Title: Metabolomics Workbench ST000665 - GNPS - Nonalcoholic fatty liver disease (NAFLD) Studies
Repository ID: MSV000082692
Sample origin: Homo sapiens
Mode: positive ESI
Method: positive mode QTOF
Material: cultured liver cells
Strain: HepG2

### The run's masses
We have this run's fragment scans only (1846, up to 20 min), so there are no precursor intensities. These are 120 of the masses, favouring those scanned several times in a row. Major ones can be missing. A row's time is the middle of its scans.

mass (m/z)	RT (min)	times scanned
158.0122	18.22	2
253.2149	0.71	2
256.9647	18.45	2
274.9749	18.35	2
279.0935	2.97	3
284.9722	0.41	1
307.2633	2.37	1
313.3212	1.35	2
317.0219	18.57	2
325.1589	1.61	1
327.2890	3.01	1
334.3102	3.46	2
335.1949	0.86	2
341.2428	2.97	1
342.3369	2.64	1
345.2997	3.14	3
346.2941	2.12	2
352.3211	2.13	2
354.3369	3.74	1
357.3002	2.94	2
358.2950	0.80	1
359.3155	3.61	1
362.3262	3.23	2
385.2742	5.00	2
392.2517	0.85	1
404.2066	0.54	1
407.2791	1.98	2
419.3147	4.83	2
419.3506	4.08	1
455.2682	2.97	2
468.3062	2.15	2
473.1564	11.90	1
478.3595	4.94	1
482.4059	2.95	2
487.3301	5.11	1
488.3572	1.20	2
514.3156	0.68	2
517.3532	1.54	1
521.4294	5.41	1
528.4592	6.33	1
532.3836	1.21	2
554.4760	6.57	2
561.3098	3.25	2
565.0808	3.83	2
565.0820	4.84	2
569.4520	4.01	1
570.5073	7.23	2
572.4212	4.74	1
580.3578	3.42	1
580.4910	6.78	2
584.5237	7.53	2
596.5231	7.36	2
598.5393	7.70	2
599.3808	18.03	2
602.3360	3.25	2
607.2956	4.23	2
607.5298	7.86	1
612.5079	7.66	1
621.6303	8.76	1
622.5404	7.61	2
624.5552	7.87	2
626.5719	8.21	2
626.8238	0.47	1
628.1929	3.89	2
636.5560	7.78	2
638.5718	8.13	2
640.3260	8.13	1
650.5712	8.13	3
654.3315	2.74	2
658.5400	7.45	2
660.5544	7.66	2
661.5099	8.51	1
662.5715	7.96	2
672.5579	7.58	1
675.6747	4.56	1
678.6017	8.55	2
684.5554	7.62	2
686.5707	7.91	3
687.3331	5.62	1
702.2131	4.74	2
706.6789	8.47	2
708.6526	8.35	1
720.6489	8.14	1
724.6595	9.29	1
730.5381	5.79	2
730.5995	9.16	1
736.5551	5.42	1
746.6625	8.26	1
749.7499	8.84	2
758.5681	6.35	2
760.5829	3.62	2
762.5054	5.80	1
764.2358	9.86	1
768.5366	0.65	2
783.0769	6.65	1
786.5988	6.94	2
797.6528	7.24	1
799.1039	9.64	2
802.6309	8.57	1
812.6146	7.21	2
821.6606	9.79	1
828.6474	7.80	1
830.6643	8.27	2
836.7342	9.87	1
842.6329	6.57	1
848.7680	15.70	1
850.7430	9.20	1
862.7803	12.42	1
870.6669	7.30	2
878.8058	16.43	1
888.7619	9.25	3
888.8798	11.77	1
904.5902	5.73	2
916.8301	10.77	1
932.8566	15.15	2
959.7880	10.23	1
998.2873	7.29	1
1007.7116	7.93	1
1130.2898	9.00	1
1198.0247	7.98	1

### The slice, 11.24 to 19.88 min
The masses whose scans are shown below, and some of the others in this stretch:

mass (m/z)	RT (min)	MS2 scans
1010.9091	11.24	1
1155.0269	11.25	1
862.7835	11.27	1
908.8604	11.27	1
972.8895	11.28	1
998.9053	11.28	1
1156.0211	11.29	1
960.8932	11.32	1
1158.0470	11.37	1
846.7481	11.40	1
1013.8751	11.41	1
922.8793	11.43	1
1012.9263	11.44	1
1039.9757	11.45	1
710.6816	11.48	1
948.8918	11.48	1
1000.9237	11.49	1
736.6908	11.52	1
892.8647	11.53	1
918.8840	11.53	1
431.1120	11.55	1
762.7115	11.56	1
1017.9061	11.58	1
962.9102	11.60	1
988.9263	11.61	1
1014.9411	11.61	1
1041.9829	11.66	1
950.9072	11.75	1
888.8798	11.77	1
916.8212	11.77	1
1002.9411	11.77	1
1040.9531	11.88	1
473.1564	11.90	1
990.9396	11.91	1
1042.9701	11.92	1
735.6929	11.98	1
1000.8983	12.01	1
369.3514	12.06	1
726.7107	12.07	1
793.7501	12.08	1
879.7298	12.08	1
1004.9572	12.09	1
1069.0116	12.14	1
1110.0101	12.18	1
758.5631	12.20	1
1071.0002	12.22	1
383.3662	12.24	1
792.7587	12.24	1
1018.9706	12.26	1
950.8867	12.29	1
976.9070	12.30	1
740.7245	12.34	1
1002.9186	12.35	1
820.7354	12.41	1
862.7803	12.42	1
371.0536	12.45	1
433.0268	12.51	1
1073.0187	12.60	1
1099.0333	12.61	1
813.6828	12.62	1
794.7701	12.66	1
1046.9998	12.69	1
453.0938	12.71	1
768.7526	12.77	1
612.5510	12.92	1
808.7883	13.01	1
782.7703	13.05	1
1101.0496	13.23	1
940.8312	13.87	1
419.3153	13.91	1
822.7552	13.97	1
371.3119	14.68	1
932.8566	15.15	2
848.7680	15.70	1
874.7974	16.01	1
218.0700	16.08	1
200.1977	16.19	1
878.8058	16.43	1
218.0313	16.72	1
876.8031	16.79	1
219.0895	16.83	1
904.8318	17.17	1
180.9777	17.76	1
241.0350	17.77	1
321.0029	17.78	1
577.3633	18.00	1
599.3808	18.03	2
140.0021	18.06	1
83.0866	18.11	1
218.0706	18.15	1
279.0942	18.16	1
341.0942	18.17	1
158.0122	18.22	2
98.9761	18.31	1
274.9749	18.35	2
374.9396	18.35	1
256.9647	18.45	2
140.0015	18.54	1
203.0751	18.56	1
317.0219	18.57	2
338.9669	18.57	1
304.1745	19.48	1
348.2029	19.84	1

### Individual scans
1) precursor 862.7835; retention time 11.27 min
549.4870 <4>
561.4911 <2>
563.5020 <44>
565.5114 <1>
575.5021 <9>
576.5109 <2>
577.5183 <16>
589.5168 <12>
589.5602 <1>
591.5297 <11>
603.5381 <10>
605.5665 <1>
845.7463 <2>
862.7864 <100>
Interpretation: [M+NH4]+ of TG 51:2, C54H100O6 (rule-based lipid annotation). Only the total of carbons and double bonds is known.
Assigned peaks: 549.4870: C35H65O4+; 561.4911: C36H65O4+; 563.5020: C36H67O4+; 575.5021: C37H67O4+; 577.5183: C37H69O4+; 589.5168: C38H69O4+; 603.5381: C39H71O4+; 862.7864: C54H104NO6+ (precursor)

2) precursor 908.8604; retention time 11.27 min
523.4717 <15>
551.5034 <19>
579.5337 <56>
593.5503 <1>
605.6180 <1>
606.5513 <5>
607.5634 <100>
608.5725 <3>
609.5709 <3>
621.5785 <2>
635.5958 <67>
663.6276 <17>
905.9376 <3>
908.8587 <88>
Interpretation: Lipid: TG 54:0 (C57H110O6, [M+NH4]+).
Assigned peaks: 523.4717: C33H63O4+; 551.5034: C35H67O4+; 579.5337: C37H71O4+; 607.5634: C39H75O4+; 635.5958: C41H79O4+; 663.6276: C43H83O4+; 908.8587: C57H114NO6+ (precursor)

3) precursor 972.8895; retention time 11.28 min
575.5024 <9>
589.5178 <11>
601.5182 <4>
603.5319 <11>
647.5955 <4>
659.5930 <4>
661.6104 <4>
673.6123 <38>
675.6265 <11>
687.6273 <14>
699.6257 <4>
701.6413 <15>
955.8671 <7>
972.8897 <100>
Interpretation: Level 3: TG 59:3 | C62H114O6 | [M+NH4]+.
Assigned peaks: 575.5024: C37H67O4+; 589.5178: C38H69O4+; 601.5182: C39H69O4+; 603.5319: C39H71O4+; 647.5955: C42H79O4+; 661.6104: C43H81O4+; 673.6123: C44H81O4+; 675.6265: C44H83O4+; 687.6273: C45H83O4+; 699.6257: C46H83O4+; 701.6413: C46H85O4+; 955.8671: C62H115O6+; 972.8897: C62H118NO6+ (precursor)

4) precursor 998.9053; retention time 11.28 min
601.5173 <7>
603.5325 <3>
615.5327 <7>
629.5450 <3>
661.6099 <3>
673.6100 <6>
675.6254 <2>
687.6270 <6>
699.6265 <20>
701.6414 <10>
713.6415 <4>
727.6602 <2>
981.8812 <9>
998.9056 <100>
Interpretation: triacylglycerol; TG 61:4; C64H116O6; [M+NH4]+.
Assigned peaks: 601.5173: C39H69O4+; 603.5325: C39H71O4+; 615.5327: C40H71O4+; 661.6099: C43H81O4+; 673.6100: C44H81O4+; 675.6254: C44H83O4+; 687.6270: C45H83O4+; 699.6265: C46H83O4+; 701.6414: C46H85O4+; 713.6415: C47H85O4+; 727.6602: C48H87O4+; 981.8812: C64H117O6+; 998.9056: C64H120NO6+ (precursor)

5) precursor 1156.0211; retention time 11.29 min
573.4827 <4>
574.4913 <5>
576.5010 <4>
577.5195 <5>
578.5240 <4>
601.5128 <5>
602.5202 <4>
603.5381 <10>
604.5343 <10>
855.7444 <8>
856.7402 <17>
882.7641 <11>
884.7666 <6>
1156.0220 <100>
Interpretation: Best ion formula, uncertain: C73H136NO8+. The selected precursor is its M+1 isotope peak.

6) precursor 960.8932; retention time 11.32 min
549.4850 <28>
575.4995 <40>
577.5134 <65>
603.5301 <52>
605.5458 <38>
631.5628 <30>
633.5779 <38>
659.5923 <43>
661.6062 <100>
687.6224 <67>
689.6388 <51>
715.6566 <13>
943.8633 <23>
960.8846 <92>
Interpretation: Precursor ion composition C61H118NO6+; no structure assigned.
Assigned peaks: 549.4850: C35H65O4+; 631.5628: C41H75O4+; 715.6566: C47H87O4+

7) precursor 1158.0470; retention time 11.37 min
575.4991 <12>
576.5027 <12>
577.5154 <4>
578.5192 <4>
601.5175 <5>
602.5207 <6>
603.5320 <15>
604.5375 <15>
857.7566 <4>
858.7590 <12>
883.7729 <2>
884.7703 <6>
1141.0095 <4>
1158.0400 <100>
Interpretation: Composition C73H138NO8+; not identified further. The selected precursor is its M+1 isotope peak.

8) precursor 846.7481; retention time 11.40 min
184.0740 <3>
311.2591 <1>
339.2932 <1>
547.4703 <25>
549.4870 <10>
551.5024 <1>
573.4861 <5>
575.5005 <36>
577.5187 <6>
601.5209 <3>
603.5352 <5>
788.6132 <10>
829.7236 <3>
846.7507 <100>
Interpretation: triacylglycerol; TG 50:3; C53H96O6; [M+NH4]+. Sum composition; the individual chains are not resolved.
Assigned peaks: 547.4703: C35H63O4+; 549.4870: C35H65O4+; 573.4861: C37H65O4+; 575.5005: C37H67O4+; 577.5187: C37H69O4+; 601.5209: C39H69O4+; 603.5352: C39H71O4+; 846.7507: C53H100NO6+ (precursor)

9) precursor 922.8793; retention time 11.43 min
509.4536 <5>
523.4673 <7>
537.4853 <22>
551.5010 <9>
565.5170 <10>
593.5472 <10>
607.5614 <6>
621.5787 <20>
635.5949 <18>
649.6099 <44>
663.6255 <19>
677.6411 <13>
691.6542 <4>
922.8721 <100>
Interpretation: triacylglycerol; TG 55:0; C58H112O6; [M+NH4]+.
Assigned peaks: 537.4853: C34H65O4+; 551.5010: C35H67O4+; 565.5170: C36H69O4+; 621.5787: C40H77O4+; 635.5949: C41H79O4+; 649.6099: C42H81O4+; 663.6255: C43H83O4+; 677.6411: C44H85O4+; 922.8721: C58H116NO6+ (precursor)

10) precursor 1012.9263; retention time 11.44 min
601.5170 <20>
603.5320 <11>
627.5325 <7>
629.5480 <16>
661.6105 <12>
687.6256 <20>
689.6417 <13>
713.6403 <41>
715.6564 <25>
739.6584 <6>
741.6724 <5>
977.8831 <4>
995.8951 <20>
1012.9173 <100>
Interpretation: triacylglycerol; TG 62:4; C65H118O6; [M+NH4]+.
Assigned peaks: 601.5170: C39H69O4+; 603.5320: C39H71O4+; 627.5325: C41H71O4+; 629.5480: C41H73O4+; 661.6105: C43H81O4+; 687.6256: C45H83O4+; 689.6417: C45H85O4+; 715.6564: C47H87O4+; 739.6584: C49H87O4+; 741.6724: C49H89O4+; 995.8951: C65H119O6+; 1012.9173: C65H122NO6+ (precursor)

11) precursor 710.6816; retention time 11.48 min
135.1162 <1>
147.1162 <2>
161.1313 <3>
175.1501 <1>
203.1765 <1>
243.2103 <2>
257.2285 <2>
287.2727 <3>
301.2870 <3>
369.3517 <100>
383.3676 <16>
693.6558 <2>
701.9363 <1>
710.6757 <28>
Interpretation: [M+NH4]+ of CE 21:1, C48H84O2 (rule-based lipid annotation).
Assigned peaks: 369.3517: C27H45+; 383.3676: C28H47+; 710.6757: C48H88NO2+ (precursor)

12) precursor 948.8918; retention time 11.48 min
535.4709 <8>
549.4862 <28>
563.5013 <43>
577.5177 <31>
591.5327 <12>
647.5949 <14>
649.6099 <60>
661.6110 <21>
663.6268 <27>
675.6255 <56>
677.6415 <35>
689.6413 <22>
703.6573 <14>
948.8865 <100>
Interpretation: Level 3: TG 57:1 | C60H114O6 | [M+NH4]+.
Assigned peaks: 535.4709: C34H63O4+; 549.4862: C35H65O4+; 563.5013: C36H67O4+; 577.5177: C37H69O4+; 591.5327: C38H71O4+; 647.5949: C42H79O4+; 649.6099: C42H81O4+; 661.6110: C43H81O4+; 663.6268: C43H83O4+; 675.6255: C44H83O4+; 677.6415: C44H85O4+; 689.6413: C45H85O4+; 703.6573: C46H87O4+; 948.8865: C60H118NO6+ (precursor)

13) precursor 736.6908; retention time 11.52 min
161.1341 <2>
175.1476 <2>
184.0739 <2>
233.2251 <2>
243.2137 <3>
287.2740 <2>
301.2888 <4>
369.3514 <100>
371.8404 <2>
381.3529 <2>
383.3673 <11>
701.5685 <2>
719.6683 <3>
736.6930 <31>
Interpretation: Tentatively the lipid CE 23:2 (C50H86O2, [M+NH4]+).
Assigned peaks: 369.3514: C27H45+; 383.3673: C28H47+; 736.6930: C50H90NO2+ (precursor)

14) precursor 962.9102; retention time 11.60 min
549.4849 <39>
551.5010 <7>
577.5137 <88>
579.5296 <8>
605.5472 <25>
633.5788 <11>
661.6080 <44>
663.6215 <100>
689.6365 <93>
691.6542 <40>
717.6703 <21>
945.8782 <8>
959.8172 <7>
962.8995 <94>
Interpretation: Formula only (level 4): ion C61H120NO6+; adduct uncertain.
Assigned peaks: 551.5010: C35H67O4+; 633.5788: C41H77O4+; 689.6365: C44H83NO4+•

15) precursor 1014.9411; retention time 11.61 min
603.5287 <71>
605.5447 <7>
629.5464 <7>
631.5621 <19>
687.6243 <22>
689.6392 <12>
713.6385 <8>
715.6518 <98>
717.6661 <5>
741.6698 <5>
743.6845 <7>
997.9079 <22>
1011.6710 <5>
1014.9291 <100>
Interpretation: Composition C65H124NO6+; not identified further. This scan alone may not settle the call.

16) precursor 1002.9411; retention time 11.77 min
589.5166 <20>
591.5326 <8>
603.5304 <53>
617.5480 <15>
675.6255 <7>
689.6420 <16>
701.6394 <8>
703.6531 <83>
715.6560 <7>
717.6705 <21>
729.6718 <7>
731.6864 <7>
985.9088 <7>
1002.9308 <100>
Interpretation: Composition C64H124NO6+; not identified further.
Assigned peaks: 589.5166: C38H69O4+; 591.5326: C38H71O4+; 617.5480: C40H73O4+; 675.6255: C44H83O4+; 689.6420: C45H85O4+; 703.6531: C45H85NO4+•; 729.6718: C48H89O4+

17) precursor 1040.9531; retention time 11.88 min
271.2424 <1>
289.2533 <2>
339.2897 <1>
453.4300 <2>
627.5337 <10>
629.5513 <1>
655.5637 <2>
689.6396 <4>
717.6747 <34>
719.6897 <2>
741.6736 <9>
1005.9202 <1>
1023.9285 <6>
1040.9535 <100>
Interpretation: Ion C67H126NO6+, likely [M+NH4]+ of C67H122O6; structure open.
Assigned peaks: 289.2533: C20H33O+; 339.2897: C21H39O3+; 453.4300: C29H57O3+; 627.5337: C41H71O4+; 655.5637: C43H75O4+; 717.6747: C47H89O4+; 719.6897: C47H91O4+; 741.6736: C49H89O4+; 1023.9285: C67H123O6+; 1040.9535: C67H126NO6+ (precursor)

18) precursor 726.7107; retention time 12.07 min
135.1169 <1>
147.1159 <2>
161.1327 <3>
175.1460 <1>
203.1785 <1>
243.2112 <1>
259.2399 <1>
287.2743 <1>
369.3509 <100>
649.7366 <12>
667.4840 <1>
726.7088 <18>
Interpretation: [M+NH4]+ of CE 22:0, C49H88O2 (rule-based lipid annotation).
Assigned peaks: 369.3509: C27H45+; 726.7088: C49H92NO2+ (precursor)

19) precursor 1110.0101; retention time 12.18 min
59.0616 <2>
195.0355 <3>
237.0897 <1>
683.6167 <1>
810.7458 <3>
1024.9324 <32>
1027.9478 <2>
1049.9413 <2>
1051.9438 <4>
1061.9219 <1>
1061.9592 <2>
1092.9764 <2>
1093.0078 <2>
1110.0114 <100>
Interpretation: Best ion formula, uncertain: C71H133N2O6+. Another ion of the same compound would help confirm this.
Assigned peaks: 1024.9324: C66H122NO6+; 1051.9438: C67H123N2O6+; 1061.9592: C69H125N2O5+; 1110.0114: C71H133N2O6+ (precursor)

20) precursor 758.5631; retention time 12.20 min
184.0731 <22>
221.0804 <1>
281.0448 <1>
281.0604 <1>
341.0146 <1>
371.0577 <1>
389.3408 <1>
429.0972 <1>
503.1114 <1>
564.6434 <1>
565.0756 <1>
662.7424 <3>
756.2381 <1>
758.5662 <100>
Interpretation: Formula candidates: C42H81NO8P+ 0.09.

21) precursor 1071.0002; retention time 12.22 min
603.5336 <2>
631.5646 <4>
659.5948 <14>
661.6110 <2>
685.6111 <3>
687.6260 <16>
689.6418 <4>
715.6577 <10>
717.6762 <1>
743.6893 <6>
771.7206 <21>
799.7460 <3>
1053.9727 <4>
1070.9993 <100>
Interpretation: Best ion formula, uncertain: C69H132NO6+.
Assigned peaks: 603.5336: C39H71O4+; 631.5646: C41H75O4+; 659.5948: C43H79O4+; 661.6110: C43H81O4+; 685.6111: C45H81O4+; 687.6260: C45H83O4+; 689.6418: C45H85O4+; 715.6577: C47H87O4+; 717.6762: C47H89O4+; 743.6893: C49H91O4+; 771.7206: C51H95O4+; 799.7460: C52H97NO4+•; 1070.9993: C69H132NO6+ (precursor)

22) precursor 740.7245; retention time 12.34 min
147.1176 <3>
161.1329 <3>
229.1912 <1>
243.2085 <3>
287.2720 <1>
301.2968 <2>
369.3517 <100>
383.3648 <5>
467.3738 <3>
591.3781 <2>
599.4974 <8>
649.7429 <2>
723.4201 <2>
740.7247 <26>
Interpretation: Level 3: CE 23:0 | C50H90O2 | [M+NH4]+.
Assigned peaks: 369.3517: C27H45+; 740.7247: C50H94NO2+ (precursor)

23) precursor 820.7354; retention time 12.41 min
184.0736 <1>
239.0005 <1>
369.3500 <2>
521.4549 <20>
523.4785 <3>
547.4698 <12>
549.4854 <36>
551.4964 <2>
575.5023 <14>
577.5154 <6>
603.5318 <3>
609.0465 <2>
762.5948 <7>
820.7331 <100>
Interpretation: Level 3: TG 48:2 | C51H94O6 | [M+NH4]+.
Assigned peaks: 369.3500: C27H45+; 521.4549: C33H61O4+; 547.4698: C35H63O4+; 549.4854: C35H65O4+; 575.5023: C37H67O4+; 603.5318: C39H71O4+; 820.7331: C51H98NO6+ (precursor)

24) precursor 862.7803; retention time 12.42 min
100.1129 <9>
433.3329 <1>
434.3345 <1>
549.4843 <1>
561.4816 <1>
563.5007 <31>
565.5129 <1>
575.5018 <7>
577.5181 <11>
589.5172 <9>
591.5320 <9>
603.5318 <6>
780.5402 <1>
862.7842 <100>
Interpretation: Composition C54H104NO6+; not identified further. Class: Glycerolipids.
Assigned peaks: 563.5007: C36H67O4+; 575.5018: C37H67O4+; 577.5181: C37H69O4+; 589.5172: C38H69O4+; 591.5320: C38H71O4+; 603.5318: C39H71O4+; 862.7842: C54H104NO6+ (precursor)

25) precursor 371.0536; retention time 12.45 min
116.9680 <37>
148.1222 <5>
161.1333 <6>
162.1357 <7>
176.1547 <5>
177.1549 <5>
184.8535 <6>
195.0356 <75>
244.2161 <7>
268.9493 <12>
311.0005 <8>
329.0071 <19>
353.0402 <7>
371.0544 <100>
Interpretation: Neutral losses: C3H6 to 329.0071. Small ions: 161.1333 C12H17+.

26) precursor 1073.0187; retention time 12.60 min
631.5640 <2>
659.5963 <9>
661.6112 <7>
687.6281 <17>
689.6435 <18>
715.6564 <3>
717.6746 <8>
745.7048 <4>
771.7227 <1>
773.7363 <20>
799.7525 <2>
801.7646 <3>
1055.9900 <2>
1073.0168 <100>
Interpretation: Best ion formula, uncertain: C69H134NO6+.
Assigned peaks: 631.5640: C41H75O4+; 659.5963: C43H79O4+; 661.6112: C43H81O4+; 687.6281: C45H83O4+; 689.6435: C45H85O4+; 715.6564: C47H87O4+; 717.6746: C47H89O4+; 745.7048: C49H93O4+; 771.7227: C51H95O4+; 773.7363: C51H97O4+; 799.7525: C53H99O4+; 1055.9900: C69H131O6+; 1073.0168: C69H134NO6+ (precursor)

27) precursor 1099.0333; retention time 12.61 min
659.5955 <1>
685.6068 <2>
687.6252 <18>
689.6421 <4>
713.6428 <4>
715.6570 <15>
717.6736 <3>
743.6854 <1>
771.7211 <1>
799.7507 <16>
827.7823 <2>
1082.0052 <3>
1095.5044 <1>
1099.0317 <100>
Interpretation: Ion C71H136NO6+, likely [M+NH4]+ of C71H132O6; structure open. Class: Glycerolipids.
Assigned peaks: 659.5955: C43H79O4+; 687.6252: C45H83O4+; 689.6421: C45H85O4+; 713.6428: C47H85O4+; 715.6570: C47H87O4+; 717.6736: C47H89O4+; 771.7211: C51H95O4+; 799.7507: C53H99O4+; 827.7823: C55H103O4+; 1082.0052: C71H133O6+; 1099.0317: C71H136NO6+ (precursor)

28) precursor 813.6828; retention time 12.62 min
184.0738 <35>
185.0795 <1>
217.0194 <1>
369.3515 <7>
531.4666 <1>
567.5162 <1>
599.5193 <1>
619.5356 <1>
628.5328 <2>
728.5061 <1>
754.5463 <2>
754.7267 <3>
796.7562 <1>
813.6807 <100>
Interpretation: Fragments are those of a sphingomyelin. Mass fits SM 42:2;O2, C47H93N2O6P, as [M+H]+.
Assigned peaks: 184.0738: C5H15NO4P+; 369.3515: C27H45+; 813.6807: C47H94N2O6P+ (precursor)

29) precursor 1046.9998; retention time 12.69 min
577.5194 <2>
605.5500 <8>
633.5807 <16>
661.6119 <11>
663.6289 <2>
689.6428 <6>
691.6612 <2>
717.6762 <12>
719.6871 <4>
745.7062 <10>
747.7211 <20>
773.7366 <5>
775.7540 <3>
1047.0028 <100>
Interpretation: Best ion formula, uncertain: C67H132NO6+.
Assigned peaks: 577.5194: C37H69O4+; 605.5500: C39H73O4+; 633.5807: C41H77O4+; 661.6119: C43H81O4+; 663.6289: C43H83O4+; 689.6428: C45H85O4+; 691.6612: C45H87O4+; 717.6762: C47H89O4+; 745.7062: C49H93O4+; 747.7211: C49H95O4+; 773.7366: C51H97O4+; 775.7540: C51H99O4+; 1047.0028: C67H132NO6+ (precursor)

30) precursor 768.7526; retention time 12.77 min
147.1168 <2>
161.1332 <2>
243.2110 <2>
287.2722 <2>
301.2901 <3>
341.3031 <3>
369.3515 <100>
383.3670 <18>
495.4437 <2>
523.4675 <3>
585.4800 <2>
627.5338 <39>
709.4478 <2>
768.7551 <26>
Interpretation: [M+NH4]+ of C52H94O2: CCCCCCCCCCCCCCCCCCCCCCCCC(=O)OC1CCC2(C)C(=CCC3C2CCC2(C)C(C(C)CCCC(C)C)CCC32)C1, or an isomer much like it. Class: Steroids and steroid derivatives.
Assigned peaks: 369.3515: C27H45+; 383.3670: C28H47+; 768.7551: C52H98NO2+ (precursor)
Possible structures for C52H94O2 [M+NH4]+ (probability): 0.20 CCCCCCCCCCCCCCCCCCCCCCCCC(=O)OC1CCC2(C)C(=CCC3C2CCC2(C)C(C(C)CCCC(C)C)CCC32)C1; 0.80 other

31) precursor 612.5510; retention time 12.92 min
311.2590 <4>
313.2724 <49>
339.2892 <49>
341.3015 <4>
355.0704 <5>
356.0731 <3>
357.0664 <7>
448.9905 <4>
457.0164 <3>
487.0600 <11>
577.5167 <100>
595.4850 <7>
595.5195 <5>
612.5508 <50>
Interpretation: Neutral losses: H2O + NH3 to 577.5167. Formula candidates: C37H74NO5+ 0.22. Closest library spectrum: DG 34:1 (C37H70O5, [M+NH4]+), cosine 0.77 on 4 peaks; too weak to name it.

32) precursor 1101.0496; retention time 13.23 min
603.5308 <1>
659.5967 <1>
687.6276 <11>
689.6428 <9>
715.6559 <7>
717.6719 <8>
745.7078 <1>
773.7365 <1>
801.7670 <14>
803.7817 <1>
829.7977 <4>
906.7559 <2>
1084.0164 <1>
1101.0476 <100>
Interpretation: Best ion formula, uncertain: C71H138NO6+.
Assigned peaks: 659.5967: C43H79O4+; 687.6276: C45H83O4+; 689.6428: C45H85O4+; 717.6719: C47H89O4+; 745.7078: C49H93O4+; 773.7365: C51H97O4+; 801.7670: C53H101O4+; 803.7817: C53H103O4+; 829.7977: C55H105O4+; 1101.0476: C71H138NO6+ (precursor)

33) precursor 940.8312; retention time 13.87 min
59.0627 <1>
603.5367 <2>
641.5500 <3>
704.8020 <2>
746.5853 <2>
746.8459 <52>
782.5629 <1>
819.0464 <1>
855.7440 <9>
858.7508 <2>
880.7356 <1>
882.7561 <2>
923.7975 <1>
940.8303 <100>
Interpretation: Best ion formula, uncertain: C60H110NO6+.

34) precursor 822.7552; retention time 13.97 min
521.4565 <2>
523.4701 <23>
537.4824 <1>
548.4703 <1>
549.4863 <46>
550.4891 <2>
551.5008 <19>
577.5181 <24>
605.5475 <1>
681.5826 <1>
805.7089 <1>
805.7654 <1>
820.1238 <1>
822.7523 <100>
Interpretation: triacylglycerol; TG 48:1; C51H96O6; [M+NH4]+.
Assigned peaks: 521.4565: C33H61O4+; 523.4701: C33H63O4+; 549.4863: C35H65O4+; 551.5008: C35H67O4+; 577.5181: C37H69O4+; 822.7523: C51H100NO6+ (precursor)

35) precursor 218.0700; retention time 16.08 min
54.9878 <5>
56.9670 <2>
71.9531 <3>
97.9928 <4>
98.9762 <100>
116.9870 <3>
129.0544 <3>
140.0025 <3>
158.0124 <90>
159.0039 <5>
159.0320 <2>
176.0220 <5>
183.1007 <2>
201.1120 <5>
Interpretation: Reads as calcium adduct ion (CaC7H16NO4+).

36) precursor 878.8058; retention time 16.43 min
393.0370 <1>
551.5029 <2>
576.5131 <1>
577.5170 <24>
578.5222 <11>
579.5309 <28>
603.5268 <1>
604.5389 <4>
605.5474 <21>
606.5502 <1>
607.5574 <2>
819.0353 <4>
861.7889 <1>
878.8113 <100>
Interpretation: Best ion formula, uncertain: C55H106NO6+. The selected precursor is its M+2 isotope peak.

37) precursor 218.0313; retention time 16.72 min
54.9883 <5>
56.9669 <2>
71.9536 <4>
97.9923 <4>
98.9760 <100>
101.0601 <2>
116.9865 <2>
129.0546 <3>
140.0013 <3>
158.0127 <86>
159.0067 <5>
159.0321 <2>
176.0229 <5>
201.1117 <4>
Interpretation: Reads as calcium adduct ion (CaC6H12NO5+).

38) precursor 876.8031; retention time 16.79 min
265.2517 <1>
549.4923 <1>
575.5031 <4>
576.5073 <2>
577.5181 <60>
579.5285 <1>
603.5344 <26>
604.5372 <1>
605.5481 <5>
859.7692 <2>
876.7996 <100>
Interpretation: [M+NH4]+ of TG 52:2, C55H102O6 (rule-based lipid annotation).
Assigned peaks: 575.5031: C37H67O4+; 577.5181: C37H69O4+; 603.5344: C39H71O4+; 605.5481: C39H73O4+; 876.7996: C55H106NO6+ (precursor)

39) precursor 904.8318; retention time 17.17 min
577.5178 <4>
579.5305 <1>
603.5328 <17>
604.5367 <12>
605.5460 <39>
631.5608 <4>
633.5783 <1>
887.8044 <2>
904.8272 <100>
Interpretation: Lipid: TG 54:2 (C57H106O6, [M+NH4]+). Sum composition; the individual chains are not resolved.
Assigned peaks: 577.5178: C37H69O4+; 603.5328: C39H71O4+; 887.8044: C57H107O6+; 904.8272: C57H110NO6+ (precursor)

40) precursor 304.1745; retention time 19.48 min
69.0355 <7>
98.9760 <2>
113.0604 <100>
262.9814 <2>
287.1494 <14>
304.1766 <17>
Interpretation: Composition C14H26NO6+; not identified further. Class: Carboxylic acids and derivatives.
Assigned peaks: 113.0604: C6H9O2+; 287.1494: C14H23O6+; 304.1766: C14H26NO6+ (precursor)

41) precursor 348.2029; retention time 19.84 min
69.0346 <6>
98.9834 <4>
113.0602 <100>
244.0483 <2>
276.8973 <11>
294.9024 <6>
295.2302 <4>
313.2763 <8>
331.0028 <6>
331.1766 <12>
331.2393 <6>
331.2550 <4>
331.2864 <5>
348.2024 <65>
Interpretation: Ion C16H30NO7+, likely [M+NH4]+ of C16H26O7; structure open.
Assigned peaks: 69.0346: C4H5O+; 113.0602: C6H9O2+; 331.1766: C16H27O7+; 348.2024: C16H30NO7+ (precursor)
Possible structures for C16H26O7 [M+NH4]+ (probability): 0.61 Tetraethylene glycol dimethacrylate, C=C(C)C(=O)OCCOCCOCCOCCOC(=O)C(=C)C; 0.39 other

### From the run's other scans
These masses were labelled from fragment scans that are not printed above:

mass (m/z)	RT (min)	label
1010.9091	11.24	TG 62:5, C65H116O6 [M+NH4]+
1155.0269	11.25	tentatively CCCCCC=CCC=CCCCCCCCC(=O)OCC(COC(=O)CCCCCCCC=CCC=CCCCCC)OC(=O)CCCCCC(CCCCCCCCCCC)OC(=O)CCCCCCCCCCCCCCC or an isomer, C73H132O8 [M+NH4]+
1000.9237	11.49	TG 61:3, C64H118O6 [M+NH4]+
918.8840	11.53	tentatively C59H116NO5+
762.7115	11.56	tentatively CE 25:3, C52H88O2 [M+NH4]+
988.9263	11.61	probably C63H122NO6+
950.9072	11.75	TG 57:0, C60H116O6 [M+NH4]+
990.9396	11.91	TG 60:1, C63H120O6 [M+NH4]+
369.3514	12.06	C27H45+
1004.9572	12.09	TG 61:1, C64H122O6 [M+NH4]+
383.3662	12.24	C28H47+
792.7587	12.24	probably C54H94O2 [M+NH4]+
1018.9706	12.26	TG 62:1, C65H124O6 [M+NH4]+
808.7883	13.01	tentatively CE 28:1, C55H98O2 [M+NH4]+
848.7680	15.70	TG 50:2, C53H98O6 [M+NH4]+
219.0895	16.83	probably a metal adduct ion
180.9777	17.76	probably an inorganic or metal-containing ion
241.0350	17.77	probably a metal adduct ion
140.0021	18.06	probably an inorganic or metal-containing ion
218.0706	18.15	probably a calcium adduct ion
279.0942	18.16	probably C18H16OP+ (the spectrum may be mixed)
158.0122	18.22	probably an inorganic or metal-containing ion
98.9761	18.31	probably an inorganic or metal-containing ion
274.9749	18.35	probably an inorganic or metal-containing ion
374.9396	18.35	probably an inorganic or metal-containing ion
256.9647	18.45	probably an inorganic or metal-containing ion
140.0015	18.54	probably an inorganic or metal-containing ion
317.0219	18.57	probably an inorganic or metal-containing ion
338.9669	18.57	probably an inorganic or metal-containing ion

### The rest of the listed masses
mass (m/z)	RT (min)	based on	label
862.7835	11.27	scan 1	TG 51:2, C54H100O6 [M+NH4]+
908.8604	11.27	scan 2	TG 54:0, C57H110O6 [M+NH4]+
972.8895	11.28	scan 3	TG 59:3, C62H114O6 [M+NH4]+
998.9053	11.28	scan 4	TG 61:4, C64H116O6 [M+NH4]+
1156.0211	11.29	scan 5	perhaps an isotope peak of C73H136NO8+
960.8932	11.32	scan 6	C61H118NO6+
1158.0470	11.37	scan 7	perhaps an isotope peak of C73H138NO8+
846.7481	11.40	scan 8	TG 50:3, C53H96O6 [M+NH4]+
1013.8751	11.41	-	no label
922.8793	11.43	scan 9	TG 55:0, C58H112O6 [M+NH4]+
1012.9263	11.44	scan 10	TG 62:4, C65H118O6 [M+NH4]+
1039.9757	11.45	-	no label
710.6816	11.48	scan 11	CE 21:1, C48H84O2 [M+NH4]+
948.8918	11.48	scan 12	TG 57:1, C60H114O6 [M+NH4]+
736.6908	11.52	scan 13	tentatively CE 23:2, C50H86O2 [M+NH4]+
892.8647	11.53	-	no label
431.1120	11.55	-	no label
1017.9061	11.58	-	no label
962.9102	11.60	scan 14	C61H120NO6+
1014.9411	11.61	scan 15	probably C65H124NO6+
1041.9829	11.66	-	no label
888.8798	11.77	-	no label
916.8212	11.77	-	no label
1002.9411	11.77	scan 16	C64H124NO6+
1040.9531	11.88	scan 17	probably C67H122O6 [M+NH4]+
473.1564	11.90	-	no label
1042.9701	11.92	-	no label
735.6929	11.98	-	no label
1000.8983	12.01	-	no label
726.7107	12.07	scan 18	CE 22:0, C49H88O2 [M+NH4]+
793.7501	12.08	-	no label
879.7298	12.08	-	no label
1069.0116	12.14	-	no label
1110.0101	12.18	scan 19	tentatively C71H133N2O6+
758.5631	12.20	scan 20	no label
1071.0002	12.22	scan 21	tentatively C69H132NO6+
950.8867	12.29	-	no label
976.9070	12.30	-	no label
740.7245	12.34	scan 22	CE 23:0, C50H90O2 [M+NH4]+
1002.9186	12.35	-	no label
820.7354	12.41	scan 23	TG 48:2, C51H94O6 [M+NH4]+
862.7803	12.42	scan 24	C54H104NO6+
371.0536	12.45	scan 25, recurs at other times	no label (perhaps background, or a peak's tail)
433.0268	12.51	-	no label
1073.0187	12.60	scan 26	tentatively C69H134NO6+
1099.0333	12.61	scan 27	probably C71H132O6 [M+NH4]+
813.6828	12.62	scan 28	SM 42:2;O2, C47H93N2O6P [M+H]+
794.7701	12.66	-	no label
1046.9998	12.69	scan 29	tentatively C67H132NO6+
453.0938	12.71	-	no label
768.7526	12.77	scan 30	CCCCCCCCCCCCCCCCCCCCCCCCC(=O)OC1CCC2(C)C(=CCC3C2CCC2(C)C(C(C)CCCC(C)C)CCC32)C1 or an isomer, C52H94O2 [M+NH4]+
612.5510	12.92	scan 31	no label
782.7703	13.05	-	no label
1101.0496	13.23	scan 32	tentatively C71H138NO6+
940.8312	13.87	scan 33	tentatively C60H110NO6+
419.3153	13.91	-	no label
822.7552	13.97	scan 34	TG 48:1, C51H96O6 [M+NH4]+
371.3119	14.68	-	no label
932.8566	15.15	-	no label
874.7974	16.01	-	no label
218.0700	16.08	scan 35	probably a calcium adduct ion
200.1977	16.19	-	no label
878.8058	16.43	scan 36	perhaps an isotope peak of C55H106NO6+
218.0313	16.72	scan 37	probably a calcium adduct ion
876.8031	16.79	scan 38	TG 52:2, C55H102O6 [M+NH4]+
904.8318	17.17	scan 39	TG 54:2, C57H106O6 [M+NH4]+
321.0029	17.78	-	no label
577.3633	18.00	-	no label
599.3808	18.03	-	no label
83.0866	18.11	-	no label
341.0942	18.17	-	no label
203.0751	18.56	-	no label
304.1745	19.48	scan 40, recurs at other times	C14H26NO6+ (perhaps background, or a peak's tail)
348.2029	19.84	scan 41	probably C16H26O7 [M+NH4]+